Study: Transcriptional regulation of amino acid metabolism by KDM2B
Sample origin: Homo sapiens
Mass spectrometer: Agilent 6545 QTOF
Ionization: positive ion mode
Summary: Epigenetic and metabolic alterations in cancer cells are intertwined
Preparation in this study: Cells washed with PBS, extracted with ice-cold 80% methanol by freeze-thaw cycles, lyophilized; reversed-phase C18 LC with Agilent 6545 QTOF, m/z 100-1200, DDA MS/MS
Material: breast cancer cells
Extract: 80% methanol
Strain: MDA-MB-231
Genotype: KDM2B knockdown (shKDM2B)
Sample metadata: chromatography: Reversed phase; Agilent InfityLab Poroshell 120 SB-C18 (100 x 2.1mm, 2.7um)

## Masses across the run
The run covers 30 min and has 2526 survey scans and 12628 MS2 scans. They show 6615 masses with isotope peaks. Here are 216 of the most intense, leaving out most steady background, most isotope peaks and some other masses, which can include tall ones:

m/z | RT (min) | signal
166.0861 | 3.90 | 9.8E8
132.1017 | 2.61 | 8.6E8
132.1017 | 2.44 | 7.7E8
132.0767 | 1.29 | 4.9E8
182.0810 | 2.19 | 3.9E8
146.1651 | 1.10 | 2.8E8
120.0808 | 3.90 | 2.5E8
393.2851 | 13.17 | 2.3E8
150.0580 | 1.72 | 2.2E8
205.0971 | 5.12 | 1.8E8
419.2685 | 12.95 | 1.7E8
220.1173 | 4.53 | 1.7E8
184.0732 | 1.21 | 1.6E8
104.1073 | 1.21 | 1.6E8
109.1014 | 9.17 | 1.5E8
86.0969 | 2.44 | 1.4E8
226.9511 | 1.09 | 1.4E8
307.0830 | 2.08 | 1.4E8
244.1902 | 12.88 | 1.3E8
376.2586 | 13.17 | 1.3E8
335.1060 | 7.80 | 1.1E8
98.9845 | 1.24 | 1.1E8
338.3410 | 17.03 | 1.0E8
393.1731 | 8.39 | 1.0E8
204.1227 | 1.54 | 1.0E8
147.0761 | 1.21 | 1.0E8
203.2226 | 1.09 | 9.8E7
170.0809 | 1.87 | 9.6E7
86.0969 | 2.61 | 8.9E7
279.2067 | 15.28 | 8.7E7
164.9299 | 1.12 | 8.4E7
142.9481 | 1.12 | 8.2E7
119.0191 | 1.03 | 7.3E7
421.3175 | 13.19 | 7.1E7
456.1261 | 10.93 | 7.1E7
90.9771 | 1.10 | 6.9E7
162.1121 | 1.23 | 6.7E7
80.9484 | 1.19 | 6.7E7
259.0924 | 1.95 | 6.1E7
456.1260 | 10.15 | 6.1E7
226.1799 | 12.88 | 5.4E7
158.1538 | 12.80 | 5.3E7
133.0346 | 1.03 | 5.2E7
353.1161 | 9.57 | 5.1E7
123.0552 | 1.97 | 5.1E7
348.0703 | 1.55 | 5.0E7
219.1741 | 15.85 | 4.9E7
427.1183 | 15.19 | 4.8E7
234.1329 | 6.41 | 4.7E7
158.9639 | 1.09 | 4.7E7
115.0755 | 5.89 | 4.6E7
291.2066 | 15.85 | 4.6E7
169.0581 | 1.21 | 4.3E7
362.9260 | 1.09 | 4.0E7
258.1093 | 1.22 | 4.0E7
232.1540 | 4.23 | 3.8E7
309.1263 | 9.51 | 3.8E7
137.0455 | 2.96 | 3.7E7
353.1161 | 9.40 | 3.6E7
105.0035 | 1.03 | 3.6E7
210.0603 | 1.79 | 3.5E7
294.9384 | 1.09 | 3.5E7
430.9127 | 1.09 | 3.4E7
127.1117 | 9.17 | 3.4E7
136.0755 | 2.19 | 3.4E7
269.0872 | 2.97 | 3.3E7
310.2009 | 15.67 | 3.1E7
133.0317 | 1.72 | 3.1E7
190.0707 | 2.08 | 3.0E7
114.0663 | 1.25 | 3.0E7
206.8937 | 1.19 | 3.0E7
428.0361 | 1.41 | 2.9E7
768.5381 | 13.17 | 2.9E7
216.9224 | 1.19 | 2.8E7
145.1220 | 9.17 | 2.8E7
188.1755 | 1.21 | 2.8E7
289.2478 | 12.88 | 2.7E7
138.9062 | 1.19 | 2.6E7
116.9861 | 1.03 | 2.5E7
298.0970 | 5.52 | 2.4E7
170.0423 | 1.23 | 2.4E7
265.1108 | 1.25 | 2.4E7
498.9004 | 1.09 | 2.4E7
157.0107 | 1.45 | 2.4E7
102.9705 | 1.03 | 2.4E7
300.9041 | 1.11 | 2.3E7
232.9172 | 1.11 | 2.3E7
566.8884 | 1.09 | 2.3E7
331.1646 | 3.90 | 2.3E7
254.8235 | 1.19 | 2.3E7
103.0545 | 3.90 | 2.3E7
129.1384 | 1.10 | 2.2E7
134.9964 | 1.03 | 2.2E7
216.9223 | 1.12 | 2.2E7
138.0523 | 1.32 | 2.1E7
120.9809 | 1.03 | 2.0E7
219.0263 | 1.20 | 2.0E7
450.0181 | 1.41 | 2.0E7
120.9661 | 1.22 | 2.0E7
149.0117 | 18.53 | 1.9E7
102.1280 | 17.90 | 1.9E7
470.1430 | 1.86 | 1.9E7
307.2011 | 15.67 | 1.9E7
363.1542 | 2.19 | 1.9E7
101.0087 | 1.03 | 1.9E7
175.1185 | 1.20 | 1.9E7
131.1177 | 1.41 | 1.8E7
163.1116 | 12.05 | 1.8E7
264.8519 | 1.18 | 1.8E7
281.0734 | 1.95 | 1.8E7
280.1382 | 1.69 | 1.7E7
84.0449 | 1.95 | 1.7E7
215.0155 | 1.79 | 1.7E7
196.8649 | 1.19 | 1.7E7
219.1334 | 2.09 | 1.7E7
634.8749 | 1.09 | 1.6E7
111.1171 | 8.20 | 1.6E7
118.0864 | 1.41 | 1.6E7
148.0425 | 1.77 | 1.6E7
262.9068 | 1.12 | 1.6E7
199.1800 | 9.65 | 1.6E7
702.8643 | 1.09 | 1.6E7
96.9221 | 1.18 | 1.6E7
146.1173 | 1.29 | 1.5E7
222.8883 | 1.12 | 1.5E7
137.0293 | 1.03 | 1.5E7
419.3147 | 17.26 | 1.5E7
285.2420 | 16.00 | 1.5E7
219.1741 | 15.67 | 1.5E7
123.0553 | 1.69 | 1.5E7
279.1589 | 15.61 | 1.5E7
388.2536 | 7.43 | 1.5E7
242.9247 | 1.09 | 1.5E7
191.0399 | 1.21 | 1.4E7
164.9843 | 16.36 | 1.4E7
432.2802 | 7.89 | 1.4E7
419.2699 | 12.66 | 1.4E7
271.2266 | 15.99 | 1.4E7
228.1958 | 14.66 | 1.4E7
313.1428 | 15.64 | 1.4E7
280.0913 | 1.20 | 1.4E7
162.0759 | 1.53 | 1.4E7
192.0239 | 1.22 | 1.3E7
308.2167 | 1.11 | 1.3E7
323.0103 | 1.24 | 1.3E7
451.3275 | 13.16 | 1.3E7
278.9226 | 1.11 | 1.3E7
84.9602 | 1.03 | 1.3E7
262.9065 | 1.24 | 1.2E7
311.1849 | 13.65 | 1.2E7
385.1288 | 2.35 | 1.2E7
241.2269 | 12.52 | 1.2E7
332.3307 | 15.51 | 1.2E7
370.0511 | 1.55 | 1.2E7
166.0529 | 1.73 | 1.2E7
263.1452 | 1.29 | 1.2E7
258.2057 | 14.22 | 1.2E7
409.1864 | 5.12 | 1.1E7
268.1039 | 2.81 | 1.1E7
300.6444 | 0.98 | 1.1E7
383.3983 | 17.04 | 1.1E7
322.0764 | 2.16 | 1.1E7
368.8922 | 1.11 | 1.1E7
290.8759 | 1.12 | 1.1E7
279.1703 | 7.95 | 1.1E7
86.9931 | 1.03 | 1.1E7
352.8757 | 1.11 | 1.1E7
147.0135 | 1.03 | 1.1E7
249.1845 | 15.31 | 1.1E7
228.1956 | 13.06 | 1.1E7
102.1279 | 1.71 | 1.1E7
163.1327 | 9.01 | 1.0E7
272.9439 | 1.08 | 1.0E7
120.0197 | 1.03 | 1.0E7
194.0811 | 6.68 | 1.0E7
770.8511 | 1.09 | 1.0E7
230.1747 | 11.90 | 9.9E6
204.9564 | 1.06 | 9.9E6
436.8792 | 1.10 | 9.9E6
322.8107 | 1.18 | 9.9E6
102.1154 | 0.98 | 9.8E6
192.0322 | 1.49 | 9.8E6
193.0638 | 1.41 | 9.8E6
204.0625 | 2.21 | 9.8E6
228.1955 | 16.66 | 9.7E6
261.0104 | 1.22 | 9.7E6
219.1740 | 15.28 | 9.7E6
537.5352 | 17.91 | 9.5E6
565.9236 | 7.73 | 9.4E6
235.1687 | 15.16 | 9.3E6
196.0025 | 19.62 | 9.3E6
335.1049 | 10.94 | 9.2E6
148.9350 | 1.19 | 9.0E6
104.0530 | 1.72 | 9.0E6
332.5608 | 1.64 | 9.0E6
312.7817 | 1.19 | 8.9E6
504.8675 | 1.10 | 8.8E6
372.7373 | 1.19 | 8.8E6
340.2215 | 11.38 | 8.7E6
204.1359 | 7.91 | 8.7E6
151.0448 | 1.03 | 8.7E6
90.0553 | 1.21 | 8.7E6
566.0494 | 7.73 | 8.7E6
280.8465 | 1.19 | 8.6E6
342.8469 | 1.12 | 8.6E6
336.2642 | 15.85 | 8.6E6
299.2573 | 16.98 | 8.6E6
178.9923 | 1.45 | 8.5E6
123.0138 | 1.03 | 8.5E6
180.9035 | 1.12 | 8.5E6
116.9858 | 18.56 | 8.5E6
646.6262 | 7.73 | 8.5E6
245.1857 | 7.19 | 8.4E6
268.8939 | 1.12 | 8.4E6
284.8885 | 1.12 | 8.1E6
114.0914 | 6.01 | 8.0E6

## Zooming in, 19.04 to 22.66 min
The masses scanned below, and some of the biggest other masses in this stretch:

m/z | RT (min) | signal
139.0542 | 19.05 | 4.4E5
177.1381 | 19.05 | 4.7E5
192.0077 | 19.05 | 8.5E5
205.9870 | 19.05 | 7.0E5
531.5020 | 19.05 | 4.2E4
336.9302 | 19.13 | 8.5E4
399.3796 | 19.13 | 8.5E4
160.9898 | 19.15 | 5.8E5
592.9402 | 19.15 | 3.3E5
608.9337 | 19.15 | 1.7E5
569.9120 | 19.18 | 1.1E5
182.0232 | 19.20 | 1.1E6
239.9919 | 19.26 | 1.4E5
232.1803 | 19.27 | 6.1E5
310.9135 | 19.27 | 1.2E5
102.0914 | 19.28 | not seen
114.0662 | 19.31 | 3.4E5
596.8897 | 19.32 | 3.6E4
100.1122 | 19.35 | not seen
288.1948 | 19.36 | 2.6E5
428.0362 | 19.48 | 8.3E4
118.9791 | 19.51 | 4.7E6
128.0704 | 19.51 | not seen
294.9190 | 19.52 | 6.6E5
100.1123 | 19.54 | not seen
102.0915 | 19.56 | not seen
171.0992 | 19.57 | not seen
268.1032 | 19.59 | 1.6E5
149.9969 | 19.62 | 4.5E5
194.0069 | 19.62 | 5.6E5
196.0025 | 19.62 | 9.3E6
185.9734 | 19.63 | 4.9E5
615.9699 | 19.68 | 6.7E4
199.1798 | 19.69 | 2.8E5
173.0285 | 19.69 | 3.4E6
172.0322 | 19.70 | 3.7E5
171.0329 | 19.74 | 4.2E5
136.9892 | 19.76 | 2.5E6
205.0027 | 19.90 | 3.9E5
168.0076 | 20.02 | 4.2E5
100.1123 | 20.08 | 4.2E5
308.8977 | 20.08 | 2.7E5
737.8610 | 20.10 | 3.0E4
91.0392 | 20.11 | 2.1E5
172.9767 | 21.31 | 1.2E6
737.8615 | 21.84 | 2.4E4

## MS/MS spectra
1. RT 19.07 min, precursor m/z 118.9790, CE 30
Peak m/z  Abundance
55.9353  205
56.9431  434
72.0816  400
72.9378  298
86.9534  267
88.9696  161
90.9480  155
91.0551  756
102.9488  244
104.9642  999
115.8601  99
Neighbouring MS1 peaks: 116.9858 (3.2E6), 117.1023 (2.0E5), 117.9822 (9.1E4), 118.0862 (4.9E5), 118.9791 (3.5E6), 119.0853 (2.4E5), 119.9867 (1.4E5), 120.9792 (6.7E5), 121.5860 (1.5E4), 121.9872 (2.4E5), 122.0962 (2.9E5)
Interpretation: Likely inorganic or metal-containing ion. Confidence 0.80.

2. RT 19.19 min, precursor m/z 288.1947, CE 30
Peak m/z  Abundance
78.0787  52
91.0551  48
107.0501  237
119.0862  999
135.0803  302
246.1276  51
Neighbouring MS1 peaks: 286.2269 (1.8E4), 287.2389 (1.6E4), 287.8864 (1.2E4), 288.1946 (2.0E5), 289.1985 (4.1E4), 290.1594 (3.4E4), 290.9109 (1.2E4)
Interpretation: Likely formula C18H22O2 ([M+NH4]+, ion C18H26NO2+). Confidence 0.97. Class: Benzene and substituted derivatives.
Possible structures for C18H22O2 [M+NH4]+ (probability):
  Dicumyl peroxide, CC(C)(OOC(C)(C)c1ccccc1)c1ccccc1 0.10
  something else 0.90
Annotated peaks:
  91.0551: C7H7+
  107.0501: C7H7O+
  119.0862: C9H11+
  135.0803: C9H11O+

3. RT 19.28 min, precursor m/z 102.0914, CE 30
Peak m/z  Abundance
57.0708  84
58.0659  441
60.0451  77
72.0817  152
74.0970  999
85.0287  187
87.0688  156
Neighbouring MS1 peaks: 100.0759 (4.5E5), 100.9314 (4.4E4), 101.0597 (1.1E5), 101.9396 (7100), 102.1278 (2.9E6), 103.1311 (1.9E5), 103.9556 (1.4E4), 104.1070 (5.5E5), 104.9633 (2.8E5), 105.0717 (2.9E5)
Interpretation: Composition C5H12NO+; not identified further. Confidence 0.94.
Annotated peaks:
  57.0708: C4H9+ (loss of CH3NO)
  58.0659: C3H8N+ (loss of C2H4O)
  60.0451: C2H6NO+ (loss of C3H6)
  72.0817: C4H10N+ (loss of CH2O)
  74.0970: C4H12N+ (loss of CO)

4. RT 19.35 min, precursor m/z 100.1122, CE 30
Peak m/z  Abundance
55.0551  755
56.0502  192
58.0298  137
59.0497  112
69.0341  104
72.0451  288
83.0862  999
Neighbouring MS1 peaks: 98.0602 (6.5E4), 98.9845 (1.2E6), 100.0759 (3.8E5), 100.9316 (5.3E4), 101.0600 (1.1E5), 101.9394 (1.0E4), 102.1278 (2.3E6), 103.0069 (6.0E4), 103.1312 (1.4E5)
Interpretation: Likely formula C6H13N ([M+H]+, ion C6H14N+). Confidence 0.96.
Possible structures for C6H13N [M+H]+ (probability):
  Cyclohexylamine, NC1CCCCC1 0.43
  something else 0.57
Annotated peaks:
  55.0551: C4H7+ (loss of C2H7N)
  56.0502: C3H6N+ (loss of C3H8)
  83.0862: C6H11+ (loss of NH3)

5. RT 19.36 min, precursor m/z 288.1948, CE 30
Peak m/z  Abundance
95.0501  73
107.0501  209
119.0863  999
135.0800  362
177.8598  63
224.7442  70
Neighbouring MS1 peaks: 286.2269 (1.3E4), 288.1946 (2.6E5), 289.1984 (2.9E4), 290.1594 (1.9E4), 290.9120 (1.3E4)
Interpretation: Likely formula C18H22O2 ([M+NH4]+, ion C18H26NO2+). Confidence 0.98. Class: Benzene and substituted derivatives.
Possible structures for C18H22O2 [M+NH4]+ (probability):
  Dicumyl peroxide, CC(C)(OOC(C)(C)c1ccccc1)c1ccccc1 0.10
  something else 0.90
Annotated peaks:
  95.0501: C6H7O+
  107.0501: C7H7O+
  119.0863: C9H11+
  135.0800: C9H11O+

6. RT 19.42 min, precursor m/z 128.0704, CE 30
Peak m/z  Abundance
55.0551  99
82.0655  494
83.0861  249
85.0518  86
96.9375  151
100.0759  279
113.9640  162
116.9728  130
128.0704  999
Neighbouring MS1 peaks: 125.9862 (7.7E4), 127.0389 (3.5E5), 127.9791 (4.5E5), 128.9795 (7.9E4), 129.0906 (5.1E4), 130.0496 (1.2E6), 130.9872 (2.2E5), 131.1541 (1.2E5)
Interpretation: Composition C6H10NO2+; not identified further. Confidence 0.95.
Possible structures for C6H9NO2 [M+H]+ (probability):
  N-[(2S)-1-oxopent-4-en-2-yl]formamide, C=CCC(C=O)NC=O 0.05
  3-(aminomethyl)buta-1,3-dien-2-yl formate, C=C(CN)C(=C)OC=O 0.04
  2,3,4,5-tetrahydropyridin-4-yl formate, O=COC1CC=NCC1 0.03
  something else 0.88
Annotated peaks:
  55.0551: C4H7+ (loss of C2H3NO2)
  82.0655: C5H8N+ (loss of CH2O2)
  100.0759: C5H10NO+ (loss of CO)
  128.0704: precursor

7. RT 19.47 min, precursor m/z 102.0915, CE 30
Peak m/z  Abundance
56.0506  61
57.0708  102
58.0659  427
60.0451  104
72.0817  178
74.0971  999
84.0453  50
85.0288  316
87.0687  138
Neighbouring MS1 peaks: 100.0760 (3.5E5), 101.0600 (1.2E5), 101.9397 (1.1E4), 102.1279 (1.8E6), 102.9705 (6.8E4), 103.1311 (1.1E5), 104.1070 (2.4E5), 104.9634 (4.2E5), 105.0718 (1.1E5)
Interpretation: Composition C5H12NO+; not identified further. Confidence 0.93.
Annotated peaks:
  56.0506: C3H6N+ (loss of C2H6O)
  57.0708: C4H9+ (loss of CH3NO)
  58.0659: C3H8N+ (loss of C2H4O)
  60.0451: C2H6NO+ (loss of C3H6)
  72.0817: C4H10N+ (loss of CH2O)
  74.0971: C4H12N+ (loss of CO)

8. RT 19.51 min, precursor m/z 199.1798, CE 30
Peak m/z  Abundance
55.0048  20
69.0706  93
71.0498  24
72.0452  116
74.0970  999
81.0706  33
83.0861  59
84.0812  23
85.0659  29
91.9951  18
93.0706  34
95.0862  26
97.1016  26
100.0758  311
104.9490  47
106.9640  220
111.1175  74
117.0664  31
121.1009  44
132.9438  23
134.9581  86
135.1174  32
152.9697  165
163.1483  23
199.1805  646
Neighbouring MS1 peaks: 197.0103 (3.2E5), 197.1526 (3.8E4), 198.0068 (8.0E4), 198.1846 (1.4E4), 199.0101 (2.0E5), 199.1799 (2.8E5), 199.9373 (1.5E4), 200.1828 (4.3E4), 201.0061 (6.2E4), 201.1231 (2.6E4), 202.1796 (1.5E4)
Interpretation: Likely formula C11H22N2O ([M+H]+, ion C11H23N2O+). Confidence 0.91. Class: Organic carbonic acids and derivatives.
Possible structures for C11H22N2O [M+H]+ (probability):
  3-cyclohexyl-1,1-diethylurea, CCN(CC)C(=O)NC1CCCCC1 0.20
  something else 0.80
Annotated peaks:
  69.0706: C5H9+
  72.0452: C3H6NO+
  74.0970: C4H12N+
  83.0861: C6H11+
  100.0758: C5H10NO+ (loss of C6H13N)
  111.1175: C8H15+ (loss of C3H8N2O)
  121.1009: C9H13+
  199.1805: precursor

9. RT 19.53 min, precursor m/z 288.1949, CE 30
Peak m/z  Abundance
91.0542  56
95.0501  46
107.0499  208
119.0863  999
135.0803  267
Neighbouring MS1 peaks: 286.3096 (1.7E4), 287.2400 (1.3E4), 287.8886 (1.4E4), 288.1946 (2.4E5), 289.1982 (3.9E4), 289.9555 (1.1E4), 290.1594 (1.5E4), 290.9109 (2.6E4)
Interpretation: Likely formula C18H22O2 ([M+NH4]+, ion C18H26NO2+). Confidence 0.98. Class: Benzene and substituted derivatives.
Possible structures for C18H22O2 [M+NH4]+ (probability):
  Dicumyl peroxide, CC(C)(OOC(C)(C)c1ccccc1)c1ccccc1 0.10
  something else 0.90
Annotated peaks:
  91.0542: C7H7+
  95.0501: C6H7O+
  107.0499: C7H7O+
  119.0863: C9H11+
  135.0803: C9H11O+

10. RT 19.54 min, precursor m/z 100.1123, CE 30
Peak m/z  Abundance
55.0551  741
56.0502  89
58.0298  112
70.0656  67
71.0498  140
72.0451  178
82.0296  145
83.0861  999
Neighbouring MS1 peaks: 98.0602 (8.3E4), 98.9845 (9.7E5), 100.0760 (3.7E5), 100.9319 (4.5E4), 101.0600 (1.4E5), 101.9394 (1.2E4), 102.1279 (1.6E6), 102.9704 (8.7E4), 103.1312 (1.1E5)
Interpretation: Composition C6H14N+; not identified further. Confidence 0.97.
Annotated peaks:
  55.0551: C4H7+ (loss of C2H7N)
  56.0502: C3H6N+ (loss of C3H8)
  70.0656: C4H8N+ (loss of C2H6)
  83.0861: C6H11+ (loss of NH3)

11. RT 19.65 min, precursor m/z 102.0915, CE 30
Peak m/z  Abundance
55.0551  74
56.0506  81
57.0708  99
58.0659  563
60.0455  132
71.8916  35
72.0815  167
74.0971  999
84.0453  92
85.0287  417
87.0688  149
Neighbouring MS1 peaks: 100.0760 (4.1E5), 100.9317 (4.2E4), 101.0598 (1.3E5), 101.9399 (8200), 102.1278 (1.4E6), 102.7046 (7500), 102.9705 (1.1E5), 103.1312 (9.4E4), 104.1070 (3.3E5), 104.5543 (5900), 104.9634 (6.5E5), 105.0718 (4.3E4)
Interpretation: Composition C5H12NO+; not identified further. Confidence 0.93.
Annotated peaks:
  55.0551: C4H7+ (loss of CH5NO)
  56.0506: C3H6N+ (loss of C2H6O)
  57.0708: C4H9+ (loss of CH3NO)
  58.0659: C3H8N+ (loss of C2H4O)
  60.0455: C2H6NO+ (loss of C3H6)
  72.0815: C4H10N+ (loss of CH2O)
  74.0971: C4H12N+ (loss of CO)

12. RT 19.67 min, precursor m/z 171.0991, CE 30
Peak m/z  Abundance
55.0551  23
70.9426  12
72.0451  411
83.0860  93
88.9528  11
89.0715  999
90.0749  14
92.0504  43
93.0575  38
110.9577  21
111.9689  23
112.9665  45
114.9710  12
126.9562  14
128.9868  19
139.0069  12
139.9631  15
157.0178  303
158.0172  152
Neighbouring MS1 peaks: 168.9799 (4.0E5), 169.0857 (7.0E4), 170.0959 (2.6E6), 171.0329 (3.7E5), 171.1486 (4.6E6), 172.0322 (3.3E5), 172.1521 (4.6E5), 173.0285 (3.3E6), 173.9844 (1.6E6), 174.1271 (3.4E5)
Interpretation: Composition C12H12N+; not identified further. What was isolated is the M+1 isotope of that ion.

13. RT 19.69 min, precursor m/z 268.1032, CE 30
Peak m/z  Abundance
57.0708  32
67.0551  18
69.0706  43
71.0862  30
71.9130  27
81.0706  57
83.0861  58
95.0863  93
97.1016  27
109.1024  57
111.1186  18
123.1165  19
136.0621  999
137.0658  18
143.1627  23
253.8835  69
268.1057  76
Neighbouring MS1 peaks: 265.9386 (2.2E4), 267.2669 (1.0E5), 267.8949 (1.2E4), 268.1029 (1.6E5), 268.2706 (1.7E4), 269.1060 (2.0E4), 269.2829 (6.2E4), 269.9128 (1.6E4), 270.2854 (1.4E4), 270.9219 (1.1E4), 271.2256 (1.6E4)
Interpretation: Tentatively Adenosine, Nc1ncnc2c1ncn2C1OC(CO)C(O)C1O (C10H13N5O4, [M+H]+). Confidence 0.54.
Possible structures for C10H13N5O4 [M+H]+ (probability):
  Adenosine, Nc1ncnc2c1ncn2C1OC(CO)C(O)C1O 0.54
  something else 0.46
Annotated peaks:
  69.0706: C5H9+
  81.0706: C6H9+
  83.0861: C6H11+
  95.0863: C7H11+
  136.0621: C5H6N5+
  268.1057: precursor

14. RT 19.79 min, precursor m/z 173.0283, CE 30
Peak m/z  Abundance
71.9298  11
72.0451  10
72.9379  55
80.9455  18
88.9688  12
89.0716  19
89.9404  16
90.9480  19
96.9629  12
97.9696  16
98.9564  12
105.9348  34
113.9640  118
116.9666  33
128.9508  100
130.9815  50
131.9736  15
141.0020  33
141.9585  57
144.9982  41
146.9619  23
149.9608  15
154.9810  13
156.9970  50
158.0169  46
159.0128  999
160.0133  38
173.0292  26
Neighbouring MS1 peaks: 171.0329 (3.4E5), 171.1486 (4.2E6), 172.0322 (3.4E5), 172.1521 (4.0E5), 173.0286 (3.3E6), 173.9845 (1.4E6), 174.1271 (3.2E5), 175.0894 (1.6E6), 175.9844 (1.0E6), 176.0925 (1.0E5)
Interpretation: Likely inorganic or metal-containing ion. Confidence 0.80.

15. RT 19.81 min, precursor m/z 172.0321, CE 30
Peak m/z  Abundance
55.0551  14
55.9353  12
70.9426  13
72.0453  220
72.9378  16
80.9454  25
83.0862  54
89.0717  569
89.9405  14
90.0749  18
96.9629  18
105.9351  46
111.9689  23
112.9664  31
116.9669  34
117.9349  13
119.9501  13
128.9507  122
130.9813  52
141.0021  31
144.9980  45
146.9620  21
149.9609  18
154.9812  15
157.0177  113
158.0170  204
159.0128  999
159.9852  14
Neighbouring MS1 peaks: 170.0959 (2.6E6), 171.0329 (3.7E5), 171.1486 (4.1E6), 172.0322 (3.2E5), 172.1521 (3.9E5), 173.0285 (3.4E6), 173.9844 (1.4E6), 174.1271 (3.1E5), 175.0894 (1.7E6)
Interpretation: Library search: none. No formula scored well. The spectrum may be mixed.

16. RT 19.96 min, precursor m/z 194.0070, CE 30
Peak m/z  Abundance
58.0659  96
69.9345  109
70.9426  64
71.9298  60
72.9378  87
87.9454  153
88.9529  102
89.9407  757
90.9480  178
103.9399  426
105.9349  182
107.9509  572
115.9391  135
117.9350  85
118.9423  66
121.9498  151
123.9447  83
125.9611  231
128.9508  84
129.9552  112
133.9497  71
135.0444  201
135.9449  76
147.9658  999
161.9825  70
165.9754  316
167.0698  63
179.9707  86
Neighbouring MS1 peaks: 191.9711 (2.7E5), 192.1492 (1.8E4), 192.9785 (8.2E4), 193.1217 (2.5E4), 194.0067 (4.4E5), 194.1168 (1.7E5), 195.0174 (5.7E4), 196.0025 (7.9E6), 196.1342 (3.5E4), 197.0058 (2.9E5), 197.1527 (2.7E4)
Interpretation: Likely inorganic or metal-containing ion. Confidence 0.80.

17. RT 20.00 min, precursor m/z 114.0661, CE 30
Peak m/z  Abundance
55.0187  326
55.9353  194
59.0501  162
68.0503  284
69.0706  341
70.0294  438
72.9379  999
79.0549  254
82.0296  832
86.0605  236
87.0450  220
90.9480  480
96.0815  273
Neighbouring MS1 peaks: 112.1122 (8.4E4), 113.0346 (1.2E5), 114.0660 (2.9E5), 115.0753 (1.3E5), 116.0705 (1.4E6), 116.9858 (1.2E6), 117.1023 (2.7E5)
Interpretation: Best ion formula, uncertain: C4H8N3O+. The call may need more than this one scan.

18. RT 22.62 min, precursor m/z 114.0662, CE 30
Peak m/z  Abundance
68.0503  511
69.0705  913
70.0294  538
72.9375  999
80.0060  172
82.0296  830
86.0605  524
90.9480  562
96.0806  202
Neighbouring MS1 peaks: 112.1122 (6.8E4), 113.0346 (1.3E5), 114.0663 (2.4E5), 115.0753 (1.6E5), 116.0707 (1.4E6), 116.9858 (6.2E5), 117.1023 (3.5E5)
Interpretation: Best ion formula, uncertain: C4H8N3O+. The call may need more than this one scan.

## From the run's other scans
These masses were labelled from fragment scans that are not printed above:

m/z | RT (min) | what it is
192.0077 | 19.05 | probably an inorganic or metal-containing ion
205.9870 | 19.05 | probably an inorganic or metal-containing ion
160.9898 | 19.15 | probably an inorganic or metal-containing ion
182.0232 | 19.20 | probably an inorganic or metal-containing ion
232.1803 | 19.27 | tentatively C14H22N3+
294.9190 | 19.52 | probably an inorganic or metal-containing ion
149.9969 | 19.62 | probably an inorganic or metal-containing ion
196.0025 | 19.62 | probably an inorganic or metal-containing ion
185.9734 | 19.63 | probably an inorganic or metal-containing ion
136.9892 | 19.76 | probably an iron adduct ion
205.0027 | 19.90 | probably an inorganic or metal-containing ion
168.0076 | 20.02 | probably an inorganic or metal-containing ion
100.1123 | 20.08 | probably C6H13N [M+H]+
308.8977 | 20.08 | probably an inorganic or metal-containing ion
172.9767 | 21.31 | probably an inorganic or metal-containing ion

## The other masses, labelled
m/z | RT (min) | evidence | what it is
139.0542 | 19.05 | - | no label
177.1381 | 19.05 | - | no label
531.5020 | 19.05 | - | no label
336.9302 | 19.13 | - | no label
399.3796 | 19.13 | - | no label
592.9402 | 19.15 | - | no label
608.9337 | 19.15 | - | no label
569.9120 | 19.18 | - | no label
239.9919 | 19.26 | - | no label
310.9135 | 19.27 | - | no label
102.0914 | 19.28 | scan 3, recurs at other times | C5H12NO+ (not in the survey scan, so doubtful) (perhaps background, or a peak's tail)
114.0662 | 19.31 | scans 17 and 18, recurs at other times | tentatively C4H8N3O+ (perhaps background, or a peak's tail)
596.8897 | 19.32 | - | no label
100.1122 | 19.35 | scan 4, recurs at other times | probably C6H13N [M+H]+ (not in the survey scan, so doubtful) (perhaps background, or a peak's tail)
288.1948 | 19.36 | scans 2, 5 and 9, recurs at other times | probably C18H22O2 [M+NH4]+ (perhaps background, or a peak's tail)
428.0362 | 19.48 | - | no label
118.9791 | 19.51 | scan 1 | probably an inorganic or metal-containing ion
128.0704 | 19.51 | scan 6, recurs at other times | C6H10NO2+ (not in the survey scan, so doubtful) (perhaps background, or a peak's tail)
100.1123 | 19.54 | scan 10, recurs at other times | C6H14N+ (not in the survey scan, so doubtful) (perhaps background, or a peak's tail)
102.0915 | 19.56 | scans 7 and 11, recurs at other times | C5H12NO+ (not in the survey scan, so doubtful) (perhaps background, or a peak's tail)
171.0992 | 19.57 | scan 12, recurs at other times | perhaps an isotope peak of C12H12N+ (not in the survey scan, so doubtful) (perhaps background, or a peak's tail)
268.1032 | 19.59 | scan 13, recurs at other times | tentatively Adenosine, C10H13N5O4 [M+H]+ (perhaps background, or a peak's tail)
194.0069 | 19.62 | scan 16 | probably an inorganic or metal-containing ion
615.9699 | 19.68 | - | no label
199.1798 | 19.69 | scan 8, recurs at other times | probably C11H22N2O [M+H]+ (perhaps background, or a peak's tail)
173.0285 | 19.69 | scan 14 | probably an inorganic or metal-containing ion
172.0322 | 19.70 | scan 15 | no label
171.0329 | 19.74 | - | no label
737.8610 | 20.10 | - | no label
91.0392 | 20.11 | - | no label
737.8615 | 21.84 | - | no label